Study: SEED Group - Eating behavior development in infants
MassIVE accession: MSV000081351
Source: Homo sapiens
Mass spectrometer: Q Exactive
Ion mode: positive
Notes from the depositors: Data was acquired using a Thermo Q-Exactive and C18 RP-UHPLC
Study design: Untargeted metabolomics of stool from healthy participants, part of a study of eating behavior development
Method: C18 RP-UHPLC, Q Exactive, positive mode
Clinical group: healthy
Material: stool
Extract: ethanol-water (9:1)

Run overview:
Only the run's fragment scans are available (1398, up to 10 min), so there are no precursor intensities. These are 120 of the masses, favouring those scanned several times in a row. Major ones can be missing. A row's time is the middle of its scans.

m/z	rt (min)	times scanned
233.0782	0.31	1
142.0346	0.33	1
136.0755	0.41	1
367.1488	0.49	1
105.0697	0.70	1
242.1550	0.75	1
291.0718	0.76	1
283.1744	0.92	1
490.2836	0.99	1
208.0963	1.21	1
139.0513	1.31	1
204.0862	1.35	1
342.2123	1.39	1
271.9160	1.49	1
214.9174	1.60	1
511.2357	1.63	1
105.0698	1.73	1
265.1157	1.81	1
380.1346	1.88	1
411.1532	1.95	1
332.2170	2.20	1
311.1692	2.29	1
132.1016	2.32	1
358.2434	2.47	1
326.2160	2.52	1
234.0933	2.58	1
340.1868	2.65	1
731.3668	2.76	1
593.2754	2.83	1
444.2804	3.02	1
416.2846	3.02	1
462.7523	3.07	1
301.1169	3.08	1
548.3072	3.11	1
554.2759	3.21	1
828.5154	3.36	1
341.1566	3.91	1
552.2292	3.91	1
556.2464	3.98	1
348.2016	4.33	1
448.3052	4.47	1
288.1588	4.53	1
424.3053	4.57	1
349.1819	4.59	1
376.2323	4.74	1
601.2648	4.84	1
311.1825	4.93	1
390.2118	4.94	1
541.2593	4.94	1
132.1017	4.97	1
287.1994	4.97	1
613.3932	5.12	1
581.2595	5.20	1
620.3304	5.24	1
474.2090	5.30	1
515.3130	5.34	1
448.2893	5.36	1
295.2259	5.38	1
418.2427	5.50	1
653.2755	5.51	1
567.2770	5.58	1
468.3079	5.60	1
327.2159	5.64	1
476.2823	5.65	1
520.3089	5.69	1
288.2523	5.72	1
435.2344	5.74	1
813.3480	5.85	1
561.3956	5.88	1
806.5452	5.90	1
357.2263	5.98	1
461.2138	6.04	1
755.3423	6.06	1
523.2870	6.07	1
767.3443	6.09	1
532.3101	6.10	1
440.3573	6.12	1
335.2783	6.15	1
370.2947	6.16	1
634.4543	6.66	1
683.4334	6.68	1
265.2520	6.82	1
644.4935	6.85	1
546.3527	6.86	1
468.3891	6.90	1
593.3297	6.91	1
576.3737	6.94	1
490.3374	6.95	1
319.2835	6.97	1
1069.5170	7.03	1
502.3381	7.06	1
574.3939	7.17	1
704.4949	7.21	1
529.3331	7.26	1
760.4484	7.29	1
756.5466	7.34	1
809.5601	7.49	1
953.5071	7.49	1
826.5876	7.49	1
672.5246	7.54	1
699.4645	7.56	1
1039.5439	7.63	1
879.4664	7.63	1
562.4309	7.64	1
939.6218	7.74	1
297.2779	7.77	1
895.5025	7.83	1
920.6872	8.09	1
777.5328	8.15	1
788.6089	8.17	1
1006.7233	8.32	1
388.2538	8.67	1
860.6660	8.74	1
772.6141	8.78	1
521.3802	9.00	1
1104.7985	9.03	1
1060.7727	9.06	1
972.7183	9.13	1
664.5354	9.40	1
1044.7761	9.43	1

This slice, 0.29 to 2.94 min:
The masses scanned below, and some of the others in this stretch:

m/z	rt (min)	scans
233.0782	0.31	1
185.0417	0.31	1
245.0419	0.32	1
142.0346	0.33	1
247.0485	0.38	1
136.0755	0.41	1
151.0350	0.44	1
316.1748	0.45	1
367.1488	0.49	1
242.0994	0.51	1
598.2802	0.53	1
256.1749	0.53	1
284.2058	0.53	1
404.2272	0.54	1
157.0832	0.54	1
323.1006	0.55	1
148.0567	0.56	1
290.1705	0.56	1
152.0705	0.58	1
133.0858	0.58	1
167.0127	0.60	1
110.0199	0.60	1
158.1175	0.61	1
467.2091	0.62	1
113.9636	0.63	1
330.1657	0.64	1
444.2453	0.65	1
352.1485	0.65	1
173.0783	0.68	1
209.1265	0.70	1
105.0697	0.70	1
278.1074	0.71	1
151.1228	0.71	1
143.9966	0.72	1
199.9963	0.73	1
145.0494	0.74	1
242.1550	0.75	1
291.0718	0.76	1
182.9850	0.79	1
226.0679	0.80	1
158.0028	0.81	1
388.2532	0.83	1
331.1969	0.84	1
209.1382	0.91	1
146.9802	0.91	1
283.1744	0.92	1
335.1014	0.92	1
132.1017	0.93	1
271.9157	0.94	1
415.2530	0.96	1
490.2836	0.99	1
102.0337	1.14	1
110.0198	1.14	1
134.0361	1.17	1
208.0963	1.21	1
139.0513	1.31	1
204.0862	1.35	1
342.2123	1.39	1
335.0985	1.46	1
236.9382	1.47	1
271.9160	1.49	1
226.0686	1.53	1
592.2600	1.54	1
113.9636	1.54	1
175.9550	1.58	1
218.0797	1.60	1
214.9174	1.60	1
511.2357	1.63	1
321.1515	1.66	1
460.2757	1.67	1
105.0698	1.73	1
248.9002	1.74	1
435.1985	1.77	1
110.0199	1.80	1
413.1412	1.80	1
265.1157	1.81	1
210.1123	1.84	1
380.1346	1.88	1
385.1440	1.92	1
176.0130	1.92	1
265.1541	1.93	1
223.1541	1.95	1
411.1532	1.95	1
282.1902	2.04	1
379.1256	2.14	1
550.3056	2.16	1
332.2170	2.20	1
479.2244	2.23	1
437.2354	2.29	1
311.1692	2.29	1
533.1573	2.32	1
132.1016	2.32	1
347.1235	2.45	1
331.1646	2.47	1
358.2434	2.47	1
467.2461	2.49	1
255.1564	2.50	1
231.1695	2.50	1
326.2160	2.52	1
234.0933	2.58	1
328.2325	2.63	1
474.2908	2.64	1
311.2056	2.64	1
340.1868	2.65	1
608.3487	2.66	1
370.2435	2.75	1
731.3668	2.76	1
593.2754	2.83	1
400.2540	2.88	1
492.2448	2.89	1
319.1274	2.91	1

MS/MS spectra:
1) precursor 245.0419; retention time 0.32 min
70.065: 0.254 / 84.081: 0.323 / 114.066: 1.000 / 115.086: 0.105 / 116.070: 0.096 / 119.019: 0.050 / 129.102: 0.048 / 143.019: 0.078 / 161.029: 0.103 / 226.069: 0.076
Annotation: Low-mass fragments fit 116.070 C5H10NO2+, 114.066 C4H8N3O+, 84.081 C5H10N+, 70.065 C4H8N+. Often a marker: 84.081 (lysine or pipecolate immonium), 70.065 (proline immonium); isomers are possible. No formula scored well. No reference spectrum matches.

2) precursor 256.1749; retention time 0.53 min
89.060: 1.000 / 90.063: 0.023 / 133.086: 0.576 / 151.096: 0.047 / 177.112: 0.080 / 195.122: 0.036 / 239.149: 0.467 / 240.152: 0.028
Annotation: Likely pentaethylene glycol, OCCOCCOCCOCCOCCO or a close isomer (C10H22O6, [M+NH4]+).
Peak assignments: m/z 239.149 C10H23O6+ loss of NH3; m/z 177.112 C8H17O4+; m/z 151.096 C6H15O4+; m/z 89.060 C4H9O2+
Ranked candidates for C10H22O6 [M+NH4]+: pentaethylene glycol, OCCOCCOCCOCCOCCO, p=46%; not listed, p=54%

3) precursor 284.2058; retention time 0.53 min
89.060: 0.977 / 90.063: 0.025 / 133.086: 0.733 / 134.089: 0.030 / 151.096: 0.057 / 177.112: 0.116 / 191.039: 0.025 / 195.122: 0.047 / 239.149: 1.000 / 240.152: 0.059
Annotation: [M+NH4]+ of C12H26O6; best candidate, uncertain: 3,6,9,12,15-Pentaoxaheptadecan-1-ol, CCOCCOCCOCCOCCOCCO. Class: Organooxygen compounds.
Peak assignments: m/z 239.149 C10H23O6+ loss of C2H7N; m/z 195.122 C8H19O5+ loss of C4H11NO; m/z 151.096 C6H15O4+; m/z 89.060 C4H9O2+
Ranked candidates for C12H26O6 [M+NH4]+: 3,6,9,12,15-Pentaoxaheptadecan-1-ol, CCOCCOCCOCCOCCOCCO, p=55%; not listed, p=45%

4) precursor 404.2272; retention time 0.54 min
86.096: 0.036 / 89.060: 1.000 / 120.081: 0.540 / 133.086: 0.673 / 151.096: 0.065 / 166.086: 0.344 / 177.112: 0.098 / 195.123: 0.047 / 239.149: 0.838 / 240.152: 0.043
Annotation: Formula candidates: C19H34NO8+ 0.74. If right, neutral C19H30O8, [M+NH4]+. Assuming C19H34NO8+: peaks explained: 239.149 C10H23O6+, 195.123 C8H19O5+, 177.112 C8H17O4+, 166.086 C9H12NO2+, 151.096 C6H15O4+, 89.060 C4H9O2+. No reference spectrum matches.

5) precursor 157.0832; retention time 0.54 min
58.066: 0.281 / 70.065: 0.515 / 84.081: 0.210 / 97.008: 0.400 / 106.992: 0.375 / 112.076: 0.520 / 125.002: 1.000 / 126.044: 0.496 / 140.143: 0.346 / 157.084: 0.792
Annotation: Low-mass fragments fit 112.076 C6H10NO+, 84.081 C5H10N+. Often a marker: 84.081 (lysine or pipecolate immonium); isomers are possible. No formula scored well. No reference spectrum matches.

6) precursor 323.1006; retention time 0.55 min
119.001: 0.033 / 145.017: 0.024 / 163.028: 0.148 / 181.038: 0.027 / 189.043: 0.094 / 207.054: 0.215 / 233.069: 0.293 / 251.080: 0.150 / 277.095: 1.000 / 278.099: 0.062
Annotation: Likely metal adduct ion.

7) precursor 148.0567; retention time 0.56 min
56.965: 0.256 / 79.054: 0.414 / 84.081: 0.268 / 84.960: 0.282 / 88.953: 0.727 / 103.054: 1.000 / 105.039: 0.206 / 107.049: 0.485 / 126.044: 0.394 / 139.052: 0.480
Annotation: No formula scored well. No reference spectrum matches.

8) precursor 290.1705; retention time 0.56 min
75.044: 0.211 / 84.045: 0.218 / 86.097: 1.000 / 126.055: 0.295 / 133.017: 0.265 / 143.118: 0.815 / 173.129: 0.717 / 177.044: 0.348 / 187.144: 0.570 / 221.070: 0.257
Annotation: Ion C12H24N3O5+, likely [M+H]+ of C12H23N3O5; structure open. This scan alone may not settle the call.
Peak assignments: m/z 187.144 C9H19N2O2+; m/z 173.129 C8H17N2O2+; m/z 143.118 C7H15N2O+; m/z 126.055 C6H8NO2+; m/z 86.097 C5H12N+; m/z 84.045 C4H6NO+; m/z 75.044 C3H7O2+
Ranked candidates for C12H23N3O5 [M+H]+: Gly-Thr-Ile, CCC(C)C(NC(=O)C(NC(=O)CN)C(C)O)C(=O)O, p=7%; Ser-Ala-Ile, CCC(C)C(NC(=O)C(C)NC(=O)C(N)CO)C(=O)O, p=4%; Gly-Ile-Thr, CCC(C)C(NC(=O)CN)C(=O)NC(C(=O)O)C(C)O, p=3%; not listed, p=86%

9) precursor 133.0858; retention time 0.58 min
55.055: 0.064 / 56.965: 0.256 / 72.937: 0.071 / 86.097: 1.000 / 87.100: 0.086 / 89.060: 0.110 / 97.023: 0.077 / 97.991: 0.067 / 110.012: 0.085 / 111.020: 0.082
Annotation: Low-mass fragments fit 89.060 C4H9O2+, 55.055 C4H7+. No formula scored well. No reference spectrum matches.

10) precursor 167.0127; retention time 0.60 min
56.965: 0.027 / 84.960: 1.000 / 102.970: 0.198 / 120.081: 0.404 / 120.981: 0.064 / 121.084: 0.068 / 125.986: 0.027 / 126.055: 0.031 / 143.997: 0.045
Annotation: Likely calcium adduct ion: CaC5H7N2O2+.

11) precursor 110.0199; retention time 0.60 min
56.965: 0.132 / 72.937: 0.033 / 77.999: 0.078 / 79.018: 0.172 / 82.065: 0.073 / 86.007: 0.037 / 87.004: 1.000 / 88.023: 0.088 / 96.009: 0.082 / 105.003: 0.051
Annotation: Likely inorganic or metal-containing ion. This scan alone may not settle the call.

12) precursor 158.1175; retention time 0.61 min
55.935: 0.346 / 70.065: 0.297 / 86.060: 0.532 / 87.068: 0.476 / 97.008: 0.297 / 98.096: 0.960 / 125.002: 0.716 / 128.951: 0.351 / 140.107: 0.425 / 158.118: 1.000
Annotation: Ion C8H16NO2+, likely [M+H]+ of C8H15NO2; structure open.
Peak assignments: m/z 158.118 precursor; m/z 140.107 C8H14NO+ loss of H2O; m/z 98.096 C6H12N+ loss of C2H4O2; m/z 86.060 C4H8NO+ loss of C4H8O; m/z 70.065 C4H8N+ loss of C4H8O2

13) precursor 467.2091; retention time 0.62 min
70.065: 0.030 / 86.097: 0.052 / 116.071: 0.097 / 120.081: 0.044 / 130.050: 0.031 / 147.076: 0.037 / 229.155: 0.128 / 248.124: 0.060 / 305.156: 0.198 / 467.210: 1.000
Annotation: Neutral losses: C6H10O5 to 305.156. Low-mass fragments fit 147.076 C5H11N2O3+, 130.050 C5H8NO3+, 120.081 C8H10N+, 116.071 C5H10NO2+, 86.097 C5H12N+, 70.065 C4H8N+. Often a marker: 120.081 (phenylalanine immonium), 86.097 (leucine or isoleucine immonium), 70.065 (proline immonium); isomers are possible. Formula candidates: C16H31N6O10+ 0.40. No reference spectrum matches.

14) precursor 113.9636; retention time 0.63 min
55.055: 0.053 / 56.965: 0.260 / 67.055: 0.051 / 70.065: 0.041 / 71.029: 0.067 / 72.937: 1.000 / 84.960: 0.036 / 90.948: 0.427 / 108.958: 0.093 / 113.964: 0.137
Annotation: Likely iron adduct ion: FeC2H4NO+.

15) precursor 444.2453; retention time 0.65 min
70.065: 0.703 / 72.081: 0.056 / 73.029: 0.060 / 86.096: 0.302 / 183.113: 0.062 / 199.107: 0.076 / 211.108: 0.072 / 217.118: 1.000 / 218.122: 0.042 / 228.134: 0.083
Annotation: Ion formula probably C19H34N5O7+.
Peak assignments: m/z 228.134 C10H18N3O3+; m/z 217.118 C9H17N2O4+; m/z 211.108 C10H15N2O3+; m/z 199.107 C9H15N2O3+; m/z 183.113 C9H15N2O2+; m/z 86.096 C5H12N+; m/z 73.029 C3H5O2+; m/z 72.081 C4H10N+; m/z 70.065 C4H8N+
Ranked candidates for C19H33N5O7 [M+H]+: CC(C)CC(N)C(=O)NC(CC(N)=O)C(=O)N1CCCC1C(=O)NC(C(=O)O)C(C)O (in silico), p=4%; CCC(C)C(NC(=O)C(N)CC(N)=O)C(=O)N1CCCC1C(=O)NC(C(=O)O)C(C)O (in silico), p=3%; CCC(C)C(N)C(=O)NC(CC(N)=O)C(=O)N1CCCC1C(=O)NC(C(=O)O)C(C)O (in silico), p=3%; not listed, p=90%

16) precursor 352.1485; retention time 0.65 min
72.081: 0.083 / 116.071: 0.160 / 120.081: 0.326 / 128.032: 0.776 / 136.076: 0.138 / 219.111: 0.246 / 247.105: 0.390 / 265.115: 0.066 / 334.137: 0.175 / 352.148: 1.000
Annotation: Ion formula probably C14H23N3NaO6+. This scan alone may not settle the call.
Peak assignments: m/z 352.148 precursor; m/z 334.137 C14H21N3NaO5+ loss of H2O; m/z 265.115 C11H18N2NaO4+ loss of C3H5NO2; m/z 247.105 C11H16N2NaO3+; m/z 219.111 C10H16N2NaO2+; m/z 136.076 C8H10NO+; m/z 128.032 C3H7NNaO3+; m/z 120.081 C8H10N+; m/z 116.071 C5H10NO2+; m/z 72.081 C4H10N+
Ranked candidates for C14H23N3O6 [M+Na]+: Valclavam, CC(C)C(N)C(=O)NC(C(=O)O)C(O)CC1CN2C(=O)CC2O1, p=12%; not listed, p=88%

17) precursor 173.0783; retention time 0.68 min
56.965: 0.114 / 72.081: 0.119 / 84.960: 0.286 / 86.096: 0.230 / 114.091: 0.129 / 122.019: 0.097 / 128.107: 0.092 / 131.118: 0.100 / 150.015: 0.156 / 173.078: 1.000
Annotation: No formula scored well. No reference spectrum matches.

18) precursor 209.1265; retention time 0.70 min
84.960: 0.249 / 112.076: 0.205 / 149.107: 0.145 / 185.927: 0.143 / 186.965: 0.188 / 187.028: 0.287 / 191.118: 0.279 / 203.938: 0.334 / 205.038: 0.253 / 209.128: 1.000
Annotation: Low-mass fragments fit 149.107 C9H13N2+, 112.076 C6H10NO+. No formula scored well. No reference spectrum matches.

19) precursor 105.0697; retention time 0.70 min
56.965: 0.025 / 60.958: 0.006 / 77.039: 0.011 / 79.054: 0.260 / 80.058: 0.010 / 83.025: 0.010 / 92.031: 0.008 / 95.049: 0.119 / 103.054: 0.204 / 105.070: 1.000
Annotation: Ion formula C8H9+; adduct and structure open.

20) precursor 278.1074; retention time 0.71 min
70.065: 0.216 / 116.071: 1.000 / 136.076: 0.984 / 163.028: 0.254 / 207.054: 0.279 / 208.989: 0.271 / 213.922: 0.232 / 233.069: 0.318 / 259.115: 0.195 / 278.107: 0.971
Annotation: Low-mass fragments fit 116.071 C5H10NO2+, 70.065 C4H8N+. Often a marker: 70.065 (proline immonium); isomers are possible. No formula scored well. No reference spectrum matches.

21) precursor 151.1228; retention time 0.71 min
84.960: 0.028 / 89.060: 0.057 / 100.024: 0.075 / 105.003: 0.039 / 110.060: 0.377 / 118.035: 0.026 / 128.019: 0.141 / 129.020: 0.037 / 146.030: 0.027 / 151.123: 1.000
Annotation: Ion formula probably C9H15N2+.

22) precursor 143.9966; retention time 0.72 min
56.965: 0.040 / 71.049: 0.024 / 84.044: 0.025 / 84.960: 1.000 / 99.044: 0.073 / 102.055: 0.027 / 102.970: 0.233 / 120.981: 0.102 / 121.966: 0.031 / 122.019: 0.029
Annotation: Likely inorganic or metal-containing ion. This scan alone may not settle the call.

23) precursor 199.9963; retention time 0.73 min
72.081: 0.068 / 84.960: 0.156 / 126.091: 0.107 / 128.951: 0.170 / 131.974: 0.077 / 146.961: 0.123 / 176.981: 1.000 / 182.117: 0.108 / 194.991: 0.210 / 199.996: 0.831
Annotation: Likely inorganic or metal-containing ion.

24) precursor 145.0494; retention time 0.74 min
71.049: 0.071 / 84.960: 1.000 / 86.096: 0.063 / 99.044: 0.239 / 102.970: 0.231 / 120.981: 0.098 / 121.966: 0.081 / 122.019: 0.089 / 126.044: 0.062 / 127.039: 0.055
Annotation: Ion formula probably C6H9O4+. Some main peaks are unassigned, so the spectrum may be mixed.

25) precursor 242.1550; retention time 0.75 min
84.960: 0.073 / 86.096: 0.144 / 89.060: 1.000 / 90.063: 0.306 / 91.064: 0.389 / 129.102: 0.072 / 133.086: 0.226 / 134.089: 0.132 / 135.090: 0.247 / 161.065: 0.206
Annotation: No formula scored well. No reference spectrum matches.

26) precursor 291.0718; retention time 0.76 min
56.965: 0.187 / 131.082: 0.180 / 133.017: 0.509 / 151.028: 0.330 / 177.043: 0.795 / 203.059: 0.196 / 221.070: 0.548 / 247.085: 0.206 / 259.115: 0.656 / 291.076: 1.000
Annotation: Likely calcium adduct ion: CaC8H20O7Na+.

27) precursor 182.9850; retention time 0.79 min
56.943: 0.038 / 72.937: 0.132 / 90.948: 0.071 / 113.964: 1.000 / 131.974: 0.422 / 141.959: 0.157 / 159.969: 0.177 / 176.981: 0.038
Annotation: Likely inorganic or metal-containing ion.

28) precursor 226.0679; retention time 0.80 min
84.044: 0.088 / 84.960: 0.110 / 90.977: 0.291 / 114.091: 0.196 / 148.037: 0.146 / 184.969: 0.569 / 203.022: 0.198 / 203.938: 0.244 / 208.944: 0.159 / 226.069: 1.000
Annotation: Ion formula C8H13NNaO5+; adduct and structure open. Another ion of the same compound would help confirm this. Some main peaks are unassigned, so the spectrum may be mixed.

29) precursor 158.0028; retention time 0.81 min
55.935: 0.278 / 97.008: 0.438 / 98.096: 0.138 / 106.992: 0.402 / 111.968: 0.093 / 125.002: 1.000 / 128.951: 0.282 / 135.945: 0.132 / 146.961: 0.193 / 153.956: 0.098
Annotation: No formula scored well. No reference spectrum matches.

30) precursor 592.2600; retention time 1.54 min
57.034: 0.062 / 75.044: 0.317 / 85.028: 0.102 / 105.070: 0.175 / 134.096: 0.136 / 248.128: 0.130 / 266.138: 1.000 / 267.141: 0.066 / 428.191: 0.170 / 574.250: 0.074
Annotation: Ion C26H42NO14+, likely [M+H]+ of C26H41NO14; structure open.
Peak assignments: m/z 574.250 C26H40NO13+ loss of H2O; m/z 428.191 C20H30NO9+; m/z 266.138 C14H20NO4+; m/z 248.128 C14H18NO3+; m/z 134.096 C9H12N+; m/z 105.070 C8H9+; m/z 85.028 C4H5O2+; m/z 75.044 C3H7O2+; m/z 57.034 C3H5O+

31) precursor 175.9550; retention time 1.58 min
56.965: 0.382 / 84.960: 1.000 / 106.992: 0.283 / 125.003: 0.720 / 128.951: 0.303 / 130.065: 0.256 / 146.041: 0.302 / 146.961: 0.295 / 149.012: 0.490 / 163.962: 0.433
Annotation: No formula scored well. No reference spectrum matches.

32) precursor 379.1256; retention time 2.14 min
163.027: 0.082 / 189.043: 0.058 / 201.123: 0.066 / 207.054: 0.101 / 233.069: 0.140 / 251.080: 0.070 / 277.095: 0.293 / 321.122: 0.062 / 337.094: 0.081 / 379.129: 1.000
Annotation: Likely metal adduct ion.

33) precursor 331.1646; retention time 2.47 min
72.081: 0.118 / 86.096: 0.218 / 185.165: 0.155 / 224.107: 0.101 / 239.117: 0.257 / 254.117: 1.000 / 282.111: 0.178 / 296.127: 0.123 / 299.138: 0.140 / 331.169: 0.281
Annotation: Ion C18H23N2O4+, likely [M+H]+ of C18H22N2O4; structure open.
Peak assignments: m/z 299.138 C17H19N2O3+ loss of CH4O; m/z 296.127 C18H18NO3+ loss of H2O + NH3; m/z 282.111 C17H16NO3+; m/z 254.117 C16H16NO2+ loss of C2H7NO2; m/z 239.117 C15H15N2O+ loss of C3H8O3; m/z 224.107 C15H14NO+; m/z 86.096 C5H12N+; m/z 72.081 C4H10N+

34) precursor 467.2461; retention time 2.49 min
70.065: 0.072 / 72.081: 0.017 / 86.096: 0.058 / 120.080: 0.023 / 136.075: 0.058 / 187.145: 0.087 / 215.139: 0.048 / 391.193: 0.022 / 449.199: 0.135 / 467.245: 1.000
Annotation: Low-mass fragments fit 136.075 C8H10NO+, 120.080 C8H10N+, 86.096 C5H12N+, 72.081 C4H10N+, 70.065 C4H8N+. Often a marker: 136.075 (tyrosine immonium), 120.080 (phenylalanine immonium), 86.096 (leucine or isoleucine immonium); isomers are possible. No formula scored well. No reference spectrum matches.

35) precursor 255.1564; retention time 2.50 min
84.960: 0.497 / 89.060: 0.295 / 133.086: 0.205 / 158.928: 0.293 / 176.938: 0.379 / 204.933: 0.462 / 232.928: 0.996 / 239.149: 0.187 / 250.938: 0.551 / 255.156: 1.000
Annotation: Likely inorganic or metal-containing ion.

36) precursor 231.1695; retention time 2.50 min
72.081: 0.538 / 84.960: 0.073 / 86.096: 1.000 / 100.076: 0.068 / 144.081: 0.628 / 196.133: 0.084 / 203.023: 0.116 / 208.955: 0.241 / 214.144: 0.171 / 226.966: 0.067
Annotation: Ion C11H23N2O3+, likely [M+H]+ of C11H22N2O3; structure open. Class: Carboxylic acids and derivatives. This scan alone may not settle the call.
Peak assignments: m/z 214.144 C11H20NO3+ loss of NH3; m/z 196.133 C11H18NO2+ loss of H2O + NH3; m/z 100.076 C5H10NO+; m/z 86.096 C5H12N+; m/z 72.081 C4H10N+
Ranked candidates for C11H22N2O3 [M+H]+: Valylleucine, CC(C)CC(NC(=O)C(N)C(C)C)C(=O)O, p=15%; ValylIsoleucine, CCC(C)C(NC(=O)C(N)C(C)C)C(=O)O, p=10%; not listed, p=75%

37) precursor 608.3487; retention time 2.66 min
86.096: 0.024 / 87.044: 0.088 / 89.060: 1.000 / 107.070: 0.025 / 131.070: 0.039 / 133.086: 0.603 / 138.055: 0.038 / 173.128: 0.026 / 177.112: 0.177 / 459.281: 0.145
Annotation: Ion C25H54NO15+, likely [M+NH4]+ of C25H50O15; structure open.
Peak assignments: m/z 459.281 C20H43O11+; m/z 177.112 C8H17O4+; m/z 89.060 C4H9O2+; m/z 87.044 C4H7O2+
Ranked candidates for C25H50O15 [M+NH4]+: OCCOCCOCCOCCOCCOCCOCCOCCOCCOCCOC1OCC(O)C(O)C1O (in silico), p=13%; OCCOCCOCCOCCOCCOCCOCCOCCOCCOCCOC1OC(CO)C(O)C1O (in silico), p=6%; O=C(O)OCCOCCOCCOCCOCCOCCOCCOCCOCCOCCOCCOCCO, p=4%; not listed, p=77%

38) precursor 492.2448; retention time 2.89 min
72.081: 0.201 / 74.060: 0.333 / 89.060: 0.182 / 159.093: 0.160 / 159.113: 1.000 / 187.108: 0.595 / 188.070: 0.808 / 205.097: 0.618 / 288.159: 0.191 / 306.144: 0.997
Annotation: Ion C23H34N5O7+, likely [M+H]+ of C23H33N5O7; structure open.
Peak assignments: m/z 306.144 C15H20N3O4+; m/z 288.159 C17H22NO3+; m/z 205.097 C11H13N2O2+; m/z 188.070 C11H10NO2+; m/z 187.108 C8H15N2O3+; m/z 159.113 C7H15N2O2+; m/z 89.060 C4H9O2+; m/z 74.060 C3H8NO+; m/z 72.081 C4H10N+
Ranked candidates for C23H33N5O7 [M+H]+: CC(C)C(NC(=O)C(N)CO)C(=O)NC(C(=O)NC(Cc1c[nH]c2ccccc12)C(=O)O)C(C)O (in silico), p=21%; not listed, p=79%

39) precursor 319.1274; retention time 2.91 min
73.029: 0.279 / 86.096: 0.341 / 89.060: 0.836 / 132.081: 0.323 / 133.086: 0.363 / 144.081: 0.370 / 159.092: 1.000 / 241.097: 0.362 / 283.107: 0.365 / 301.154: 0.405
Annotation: Ion C16H19N2O5+, likely [M+H]+ of C16H18N2O5; structure open. This scan alone may not settle the call.
Peak assignments: m/z 283.107 C16H15N2O3+ loss of 2 H2O; m/z 241.097 C14H13N2O2+ loss of C2H6O3; m/z 159.092 C10H11N2+; m/z 144.081 C10H10N+; m/z 132.081 C9H10N+; m/z 89.060 C4H9O2+; m/z 86.096 C5H12N+; m/z 73.029 C3H5O2+
Ranked candidates for C16H18N2O5 [M+H]+: C=CC1=C(C)C(=O)NC1(O)C=C1NC(=O)C(CCC(=O)O)=C1C, p=15%; C=CC1=C(C)C(=O)NC1=CC1(O)NC(=O)C(CCC(=O)O)=C1C, p=7%; C=CC1=C(C)C(O)(C=C2NC(=O)C(CCC(=O)O)=C2C)NC1=O, p=4%; not listed, p=74%

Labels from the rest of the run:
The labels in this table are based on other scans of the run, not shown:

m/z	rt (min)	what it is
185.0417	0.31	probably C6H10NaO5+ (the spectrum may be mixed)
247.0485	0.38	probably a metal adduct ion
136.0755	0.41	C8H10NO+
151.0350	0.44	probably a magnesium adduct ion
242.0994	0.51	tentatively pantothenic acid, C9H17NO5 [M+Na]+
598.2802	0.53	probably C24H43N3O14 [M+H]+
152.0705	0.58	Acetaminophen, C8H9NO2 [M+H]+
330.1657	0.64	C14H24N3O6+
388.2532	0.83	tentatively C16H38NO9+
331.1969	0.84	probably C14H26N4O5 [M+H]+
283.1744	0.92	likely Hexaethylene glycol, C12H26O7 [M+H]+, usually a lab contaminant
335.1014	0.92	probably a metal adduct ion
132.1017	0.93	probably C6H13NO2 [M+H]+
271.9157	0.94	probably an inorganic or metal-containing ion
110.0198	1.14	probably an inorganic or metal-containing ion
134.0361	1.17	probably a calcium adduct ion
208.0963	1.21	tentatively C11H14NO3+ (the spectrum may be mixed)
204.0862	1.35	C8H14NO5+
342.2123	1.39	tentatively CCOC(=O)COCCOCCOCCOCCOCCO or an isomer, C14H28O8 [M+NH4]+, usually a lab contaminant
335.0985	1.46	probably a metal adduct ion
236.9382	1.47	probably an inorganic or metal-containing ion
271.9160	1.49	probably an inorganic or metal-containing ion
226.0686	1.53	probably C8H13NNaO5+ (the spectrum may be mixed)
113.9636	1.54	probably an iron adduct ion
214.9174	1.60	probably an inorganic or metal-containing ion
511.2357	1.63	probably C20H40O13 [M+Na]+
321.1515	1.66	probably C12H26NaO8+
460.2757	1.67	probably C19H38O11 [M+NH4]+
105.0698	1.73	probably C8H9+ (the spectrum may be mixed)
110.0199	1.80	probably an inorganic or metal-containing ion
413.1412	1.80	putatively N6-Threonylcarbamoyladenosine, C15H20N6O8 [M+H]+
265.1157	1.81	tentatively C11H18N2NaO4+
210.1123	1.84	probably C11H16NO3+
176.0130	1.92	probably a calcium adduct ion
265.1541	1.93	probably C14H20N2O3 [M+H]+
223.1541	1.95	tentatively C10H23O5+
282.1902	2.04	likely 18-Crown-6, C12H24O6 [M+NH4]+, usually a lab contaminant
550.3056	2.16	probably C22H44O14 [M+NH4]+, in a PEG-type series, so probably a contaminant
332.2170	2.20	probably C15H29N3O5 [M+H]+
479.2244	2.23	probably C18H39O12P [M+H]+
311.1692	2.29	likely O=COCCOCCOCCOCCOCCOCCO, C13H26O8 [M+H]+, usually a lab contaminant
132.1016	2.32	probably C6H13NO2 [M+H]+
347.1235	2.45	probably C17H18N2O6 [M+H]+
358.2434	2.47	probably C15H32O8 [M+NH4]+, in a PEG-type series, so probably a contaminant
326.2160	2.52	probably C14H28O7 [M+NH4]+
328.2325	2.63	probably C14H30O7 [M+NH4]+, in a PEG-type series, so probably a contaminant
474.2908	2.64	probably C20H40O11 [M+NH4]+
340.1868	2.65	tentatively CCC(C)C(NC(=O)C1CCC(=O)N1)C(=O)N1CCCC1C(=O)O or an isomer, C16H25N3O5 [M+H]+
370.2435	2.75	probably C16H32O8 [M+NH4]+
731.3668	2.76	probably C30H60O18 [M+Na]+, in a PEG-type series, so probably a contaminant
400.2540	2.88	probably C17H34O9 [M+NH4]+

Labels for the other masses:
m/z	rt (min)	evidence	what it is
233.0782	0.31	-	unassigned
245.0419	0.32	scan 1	unassigned
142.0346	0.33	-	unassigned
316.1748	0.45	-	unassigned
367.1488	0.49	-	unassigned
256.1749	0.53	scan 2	likely pentaethylene glycol or an isomer, C10H22O6 [M+NH4]+, usually a lab contaminant
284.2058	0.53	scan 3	tentatively 3,6,9,12,15-Pentaoxaheptadecan-1-ol, C12H26O6 [M+NH4]+, usually a lab contaminant
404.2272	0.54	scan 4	unassigned
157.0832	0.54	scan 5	unassigned
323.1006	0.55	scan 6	probably a metal adduct ion
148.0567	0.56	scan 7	unassigned
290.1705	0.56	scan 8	probably C12H23N3O5 [M+H]+
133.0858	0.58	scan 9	unassigned
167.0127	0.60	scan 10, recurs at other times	probably a calcium adduct ion (perhaps background, or a peak's tail)
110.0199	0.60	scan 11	probably an inorganic or metal-containing ion
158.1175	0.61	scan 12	probably C8H15NO2 [M+H]+
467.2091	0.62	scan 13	unassigned
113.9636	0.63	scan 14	probably an iron adduct ion
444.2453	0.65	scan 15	tentatively C19H34N5O7+
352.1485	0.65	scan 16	tentatively C14H23N3NaO6+
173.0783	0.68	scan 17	unassigned
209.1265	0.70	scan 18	unassigned
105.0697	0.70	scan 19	probably C8H9+
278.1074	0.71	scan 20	unassigned
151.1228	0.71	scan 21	tentatively C9H15N2+
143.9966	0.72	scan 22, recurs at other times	probably an inorganic or metal-containing ion (perhaps background, or a peak's tail)
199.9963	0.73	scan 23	probably an inorganic or metal-containing ion
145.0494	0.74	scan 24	tentatively C6H9O4+ (the spectrum may be mixed)
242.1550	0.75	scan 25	unassigned
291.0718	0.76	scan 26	probably a calcium adduct ion
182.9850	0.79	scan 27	probably an inorganic or metal-containing ion
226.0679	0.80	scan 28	probably C8H13NNaO5+ (the spectrum may be mixed)
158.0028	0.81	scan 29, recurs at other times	unassigned (perhaps background, or a peak's tail)
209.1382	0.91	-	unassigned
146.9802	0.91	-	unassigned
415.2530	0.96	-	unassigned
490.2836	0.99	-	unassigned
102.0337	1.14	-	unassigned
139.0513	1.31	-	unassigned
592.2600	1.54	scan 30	probably C26H41NO14 [M+H]+
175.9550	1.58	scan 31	unassigned
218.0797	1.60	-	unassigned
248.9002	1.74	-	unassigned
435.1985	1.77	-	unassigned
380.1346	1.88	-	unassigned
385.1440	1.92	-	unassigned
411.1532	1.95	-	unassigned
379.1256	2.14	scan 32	probably a metal adduct ion
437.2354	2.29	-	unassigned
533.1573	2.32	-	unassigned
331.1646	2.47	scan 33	probably C18H22N2O4 [M+H]+
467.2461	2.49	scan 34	unassigned
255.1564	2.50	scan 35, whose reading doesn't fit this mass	unassigned
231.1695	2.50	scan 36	probably C11H22N2O3 [M+H]+
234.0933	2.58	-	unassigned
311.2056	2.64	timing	probably [M+H]+ of the molecule that gives 328.2325 (C14H30O7), in a PEG-type series, so probably a contaminant
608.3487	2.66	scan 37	probably C25H50O15 [M+NH4]+
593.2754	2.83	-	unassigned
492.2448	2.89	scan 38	probably C23H33N5O7 [M+H]+
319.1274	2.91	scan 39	probably C16H18N2O5 [M+H]+

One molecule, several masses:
- At 2.63 min, 2 masses probably come from one molecule, C14H30O7, in a PEG-type series, so probably a contaminant: 328.2325 [M+NH4]+ and 311.2056 [M+H]+.